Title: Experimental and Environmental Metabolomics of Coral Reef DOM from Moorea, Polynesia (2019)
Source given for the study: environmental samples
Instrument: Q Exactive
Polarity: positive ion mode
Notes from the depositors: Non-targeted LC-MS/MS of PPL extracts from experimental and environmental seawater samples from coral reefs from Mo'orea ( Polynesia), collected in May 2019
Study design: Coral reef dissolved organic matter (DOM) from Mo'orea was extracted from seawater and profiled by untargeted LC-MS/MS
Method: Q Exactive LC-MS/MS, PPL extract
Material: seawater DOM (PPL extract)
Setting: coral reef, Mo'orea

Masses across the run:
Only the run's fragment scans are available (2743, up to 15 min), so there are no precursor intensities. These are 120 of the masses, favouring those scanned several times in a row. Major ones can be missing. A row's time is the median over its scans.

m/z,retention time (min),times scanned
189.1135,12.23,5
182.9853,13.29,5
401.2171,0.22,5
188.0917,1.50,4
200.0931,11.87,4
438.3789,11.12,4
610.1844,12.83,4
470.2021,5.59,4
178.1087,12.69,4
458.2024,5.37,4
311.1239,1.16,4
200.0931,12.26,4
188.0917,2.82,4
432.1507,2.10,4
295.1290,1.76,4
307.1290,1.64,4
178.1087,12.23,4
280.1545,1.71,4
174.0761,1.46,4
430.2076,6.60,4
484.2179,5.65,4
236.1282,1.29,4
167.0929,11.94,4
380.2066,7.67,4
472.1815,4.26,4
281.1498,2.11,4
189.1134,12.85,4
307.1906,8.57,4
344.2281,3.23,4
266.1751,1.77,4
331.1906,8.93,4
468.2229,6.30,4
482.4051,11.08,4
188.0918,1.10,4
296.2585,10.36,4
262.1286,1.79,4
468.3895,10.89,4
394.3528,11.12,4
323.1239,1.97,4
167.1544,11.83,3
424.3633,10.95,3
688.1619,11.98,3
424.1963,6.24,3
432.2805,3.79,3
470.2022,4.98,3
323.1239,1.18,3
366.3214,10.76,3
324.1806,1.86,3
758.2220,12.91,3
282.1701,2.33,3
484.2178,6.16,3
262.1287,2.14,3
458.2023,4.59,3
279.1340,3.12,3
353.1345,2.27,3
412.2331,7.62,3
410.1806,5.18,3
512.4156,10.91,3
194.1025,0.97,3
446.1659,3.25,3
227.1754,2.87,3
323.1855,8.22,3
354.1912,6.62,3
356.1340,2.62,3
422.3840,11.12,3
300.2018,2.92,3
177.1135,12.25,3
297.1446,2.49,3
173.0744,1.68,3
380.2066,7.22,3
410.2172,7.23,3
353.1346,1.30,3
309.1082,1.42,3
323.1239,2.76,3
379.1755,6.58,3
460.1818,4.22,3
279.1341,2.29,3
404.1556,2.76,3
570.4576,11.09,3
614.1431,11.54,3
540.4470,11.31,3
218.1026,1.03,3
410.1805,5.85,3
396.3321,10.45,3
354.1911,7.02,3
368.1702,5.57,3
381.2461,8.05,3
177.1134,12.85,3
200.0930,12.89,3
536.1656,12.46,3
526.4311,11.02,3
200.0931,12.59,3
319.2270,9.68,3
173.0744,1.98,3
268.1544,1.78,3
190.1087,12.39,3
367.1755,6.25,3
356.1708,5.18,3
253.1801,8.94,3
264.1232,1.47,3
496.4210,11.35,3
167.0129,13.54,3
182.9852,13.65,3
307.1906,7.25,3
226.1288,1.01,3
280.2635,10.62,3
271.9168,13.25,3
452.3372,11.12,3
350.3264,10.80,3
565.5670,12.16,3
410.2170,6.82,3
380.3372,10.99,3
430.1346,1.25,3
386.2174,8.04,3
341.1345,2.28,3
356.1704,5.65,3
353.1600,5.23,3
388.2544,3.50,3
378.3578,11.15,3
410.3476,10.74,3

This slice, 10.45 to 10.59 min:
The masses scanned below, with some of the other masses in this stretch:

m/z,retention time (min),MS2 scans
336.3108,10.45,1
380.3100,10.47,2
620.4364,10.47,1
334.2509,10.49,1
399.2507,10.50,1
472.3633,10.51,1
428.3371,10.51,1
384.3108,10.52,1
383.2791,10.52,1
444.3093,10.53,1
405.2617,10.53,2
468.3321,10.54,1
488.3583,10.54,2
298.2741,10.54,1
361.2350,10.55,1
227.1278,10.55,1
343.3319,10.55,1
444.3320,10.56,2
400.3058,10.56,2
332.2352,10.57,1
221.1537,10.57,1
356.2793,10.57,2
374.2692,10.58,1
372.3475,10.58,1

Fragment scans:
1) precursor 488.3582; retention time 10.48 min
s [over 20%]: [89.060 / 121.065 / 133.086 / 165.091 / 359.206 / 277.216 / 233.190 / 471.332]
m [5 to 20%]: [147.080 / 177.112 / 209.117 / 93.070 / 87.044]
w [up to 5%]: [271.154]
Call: Likely CC(C)(C)CC(C)(C)c1ccc(OCCOCCOCCOCCOCCOCCO)cc1 (C26H46O7, [M+NH4]+).
Chance of each structure for C26H46O7 [M+NH4]+:
CC(C)(C)CC(C)(C)c1ccc(OCCOCCOCCOCCOCCOCCO)cc1, p=78%
other, p=22%
Assigned peaks:
87.044 C4H7O2+
93.070 C7H9+
121.065 C8H9O+
147.080 C10H11O+
165.091 C10H13O2+
209.117 C12H17O3+
233.190 C16H25O+ from *CCOc1ccc(C(C)(C)CC(C)(C)C)cc1
271.154 C14H23O5+
359.206 C18H31O7+ from *c1ccc(OCCOCCOCCOCCOCCOCCO)cc1
471.332 C26H47O7+

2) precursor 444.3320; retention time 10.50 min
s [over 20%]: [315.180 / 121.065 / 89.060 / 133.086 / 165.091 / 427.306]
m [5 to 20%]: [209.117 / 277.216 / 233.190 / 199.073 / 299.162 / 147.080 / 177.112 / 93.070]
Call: Likely CC(C)(C)CC(C)(C)c1ccc(OCCOCCOCCOCCOCCO)cc1 (C24H42O6, [M+NH4]+).
Chance of each structure for C24H42O6 [M+NH4]+:
CC(C)(C)CC(C)(C)c1ccc(OCCOCCOCCOCCOCCO)cc1, p=76%
other, p=24%
Assigned peaks:
93.070 C7H9+
121.065 C8H9O+
147.080 C10H11O+
165.091 C10H13O2+
209.117 C12H17O3+
233.190 C16H25O+ from *CCOc1ccc(C(C)(C)CC(C)(C)C)cc1
315.180 C16H27O6+ from *c1ccc(OCCOCCOCCOCCOCCO)cc1
427.306 C24H43O6+

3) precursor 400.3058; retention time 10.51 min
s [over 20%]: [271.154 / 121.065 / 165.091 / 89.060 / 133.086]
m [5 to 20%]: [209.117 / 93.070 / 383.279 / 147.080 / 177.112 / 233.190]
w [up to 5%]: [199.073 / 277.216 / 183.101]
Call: Likely Triton X-45(n=4), CC(C)(C)CC(C)(C)c1ccc(OCCOCCOCCOCCO)cc1 (C22H38O5, [M+NH4]+).
Chance of each structure for C22H38O5 [M+NH4]+:
Triton X-45(n=4), CC(C)(C)CC(C)(C)c1ccc(OCCOCCOCCOCCO)cc1, p=79%
other, p=21%
Assigned peaks:
93.070 C7H9+
121.065 C8H9O+
147.080 C10H11O+
165.091 C10H13O2+
183.101 C10H15O3+
209.117 C12H17O3+
271.154 C14H23O5+ from *c1ccc(OCCOCCOCCOCCO)cc1
383.279 C22H39O5+

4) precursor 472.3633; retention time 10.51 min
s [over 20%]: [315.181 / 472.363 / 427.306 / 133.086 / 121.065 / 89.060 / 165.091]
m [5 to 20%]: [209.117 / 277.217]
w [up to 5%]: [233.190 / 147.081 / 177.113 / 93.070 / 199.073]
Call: [M+NH4]+ of C26H46O6; a weak lead is CCOCCOCCOCCOCCOCCOc1ccc(C(C)(C)CC(C)(C)C)cc1 or something close to it.
Chance of each structure for C26H46O6 [M+NH4]+:
CCOCCOCCOCCOCCOCCOc1ccc(C(C)(C)CC(C)(C)C)cc1, p=12%
CCCCCCCC(C)(C)c1ccc(OCCOCCOCCOCCOCCO)cc1 (in silico), p=3%
other, p=85%
Assigned peaks:
93.070 C7H9+
121.065 C8H9O+
147.081 C10H11O+
165.091 C10H13O2+
209.117 C12H17O3+
233.190 C16H25O+
315.181 C16H27O6+
427.306 C24H43O6+
472.363 C26H50NO6+ precursor

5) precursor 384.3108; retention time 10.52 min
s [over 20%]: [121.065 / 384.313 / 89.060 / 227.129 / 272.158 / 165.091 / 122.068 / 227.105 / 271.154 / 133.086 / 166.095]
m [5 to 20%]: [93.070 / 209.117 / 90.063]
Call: Ion C22H42NO4+, likely [M+NH4]+ of C22H38O4; structure open.
Assigned peaks:
93.070 C7H9+
121.065 C8H9O+
165.091 C10H13O2+
209.117 C12H17O3+
227.129 C12H19O4+
384.313 C22H42NO4+ precursor

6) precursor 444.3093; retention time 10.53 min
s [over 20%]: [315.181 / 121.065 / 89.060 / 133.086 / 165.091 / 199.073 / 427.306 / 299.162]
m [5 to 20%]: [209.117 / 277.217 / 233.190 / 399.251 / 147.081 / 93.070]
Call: Best ion formula, uncertain: C20H47NO7P+. This scan alone may not settle the call.
Assigned peaks:
89.060 C4H9O2+
93.070 C7H9+
121.065 C8H9O+
133.086 C6H13O3+
147.081 C10H11O+
165.091 C10H13O2+
199.073 C6H16O5P+
209.117 C12H17O3+
233.190 C16H25O+
277.217 C18H29O2+
299.162 C12H28O6P+
399.251 C18H40O7P+

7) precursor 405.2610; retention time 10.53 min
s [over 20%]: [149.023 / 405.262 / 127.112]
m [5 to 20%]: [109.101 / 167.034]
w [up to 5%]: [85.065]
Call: Appears at about the same time as scan 3, and the two masses fit one molecule, C22H38O5, as [M+NH4]+ there and [M+Na]+ here. That would make the ion C22H38NaO5+.
Assigned peaks:
109.101 C8H13+
127.112 C8H15O+
149.023 C8H5O3+
167.034 C8H7O4+
405.262 C22H38NaO5+ precursor

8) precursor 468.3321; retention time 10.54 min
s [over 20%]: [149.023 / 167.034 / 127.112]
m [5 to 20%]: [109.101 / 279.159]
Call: Best ion formula, uncertain: C26H46NO6+.
Assigned peaks:
109.101 C8H13+
127.112 C8H15O+
149.023 C8H5O3+
167.034 C8H7O4+
279.159 C16H23O4+

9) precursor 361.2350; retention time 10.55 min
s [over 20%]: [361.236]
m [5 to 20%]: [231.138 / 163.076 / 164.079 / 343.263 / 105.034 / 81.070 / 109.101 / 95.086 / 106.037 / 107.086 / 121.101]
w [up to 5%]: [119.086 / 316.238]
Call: Best ion formula, uncertain: C20H34NaO4+. This scan alone may not settle the call.
Assigned peaks:
81.070 C6H9+
95.086 C7H11+
105.034 C7H5O+
107.086 C8H11+
109.101 C8H13+
119.086 C9H11+
121.101 C9H13+
163.076 C10H11O2+
361.236 C20H34NaO4+ precursor

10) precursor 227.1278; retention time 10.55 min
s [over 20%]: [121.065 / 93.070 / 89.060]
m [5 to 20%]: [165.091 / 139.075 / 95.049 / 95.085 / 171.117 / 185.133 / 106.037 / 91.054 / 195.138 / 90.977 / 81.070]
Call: [M+H]+ of C12H18O4; best candidate, uncertain: 2-[2-(2-phenoxyethoxy)ethoxy]ethanol, OCCOCCOCCOc1ccccc1.
Chance of each structure for C12H18O4 [M+H]+:
2-[2-(2-phenoxyethoxy)ethoxy]ethanol, OCCOCCOCCOc1ccccc1, p=55%
2-[1-(2-phenoxyethoxy)ethoxy]ethanol, CC(OCCO)OCCOc1ccccc1, p=5%
other, p=40%
Assigned peaks:
81.070 C6H9+
89.060 C4H9O2+
91.054 C7H7+
93.070 C7H9+
95.049 C6H7O+
95.085 C7H11+
121.065 C8H9O+
139.075 C8H11O2+
165.091 C10H13O2+

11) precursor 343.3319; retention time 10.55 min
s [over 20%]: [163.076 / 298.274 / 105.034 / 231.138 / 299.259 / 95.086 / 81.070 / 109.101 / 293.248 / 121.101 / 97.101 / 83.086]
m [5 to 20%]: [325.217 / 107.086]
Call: Precursor loses C2H7N to 298.274. Low-mass fragments fit 121.101 C9H13+, 109.101 C8H13+, 107.086 C8H11+, 97.101 C7H13+, 95.086 C7H11+, 83.086 C6H11+, 81.070 C6H9+. Formula candidates: C20H43N2O2+, score 0.25.

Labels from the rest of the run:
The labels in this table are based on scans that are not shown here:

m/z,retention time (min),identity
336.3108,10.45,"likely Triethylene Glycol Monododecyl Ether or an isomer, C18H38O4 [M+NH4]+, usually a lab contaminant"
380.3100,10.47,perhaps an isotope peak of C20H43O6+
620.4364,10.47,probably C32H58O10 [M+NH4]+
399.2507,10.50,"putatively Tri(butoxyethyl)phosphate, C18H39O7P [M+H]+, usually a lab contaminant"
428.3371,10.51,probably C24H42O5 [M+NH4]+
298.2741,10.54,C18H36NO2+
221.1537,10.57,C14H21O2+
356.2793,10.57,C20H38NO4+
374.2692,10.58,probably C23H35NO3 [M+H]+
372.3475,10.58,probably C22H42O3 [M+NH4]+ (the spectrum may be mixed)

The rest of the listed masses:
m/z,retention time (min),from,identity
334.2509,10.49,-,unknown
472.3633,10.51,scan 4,"tentatively CCOCCOCCOCCOCCOCCOc1ccc(C(C)(C)CC(C)(C)C)cc1 or an isomer, C26H46O6 [M+NH4]+, usually a lab contaminant"
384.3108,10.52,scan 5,probably C22H38O4 [M+NH4]+
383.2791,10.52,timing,"probably [M+H]+ of the molecule that gives 400.3058 (likely Triton X-45(n=4)), usually a lab contaminant"
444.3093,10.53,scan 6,tentatively C20H47NO7P+
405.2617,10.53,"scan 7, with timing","probably [M+Na]+ of the molecule that gives 400.3058 (likely Triton X-45(n=4)), usually a lab contaminant"
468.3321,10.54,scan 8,tentatively C26H46NO6+
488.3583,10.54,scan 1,"likely CC(C)(C)CC(C)(C)c1ccc(OCCOCCOCCOCCOCCOCCO)cc1, C26H46O7 [M+NH4]+, usually a lab contaminant"
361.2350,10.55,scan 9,tentatively C20H34NaO4+
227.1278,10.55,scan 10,"tentatively 2-[2-(2-phenoxyethoxy)ethoxy]ethanol, C12H18O4 [M+H]+, usually a lab contaminant"
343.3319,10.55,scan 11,unknown
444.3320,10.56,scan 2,"likely CC(C)(C)CC(C)(C)c1ccc(OCCOCCOCCOCCOCCO)cc1, C24H42O6 [M+NH4]+, usually a lab contaminant"
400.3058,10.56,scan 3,"likely Triton X-45(n=4), C22H38O5 [M+NH4]+, usually a lab contaminant"
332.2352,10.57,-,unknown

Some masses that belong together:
- At 10.56 min, 3 masses probably come from one molecule, likely Triton X-45(n=4) (C22H38O5), usually a lab contaminant: 400.3058 [M+NH4]+, 383.2791 [M+H]+ and 405.2617 [M+Na]+.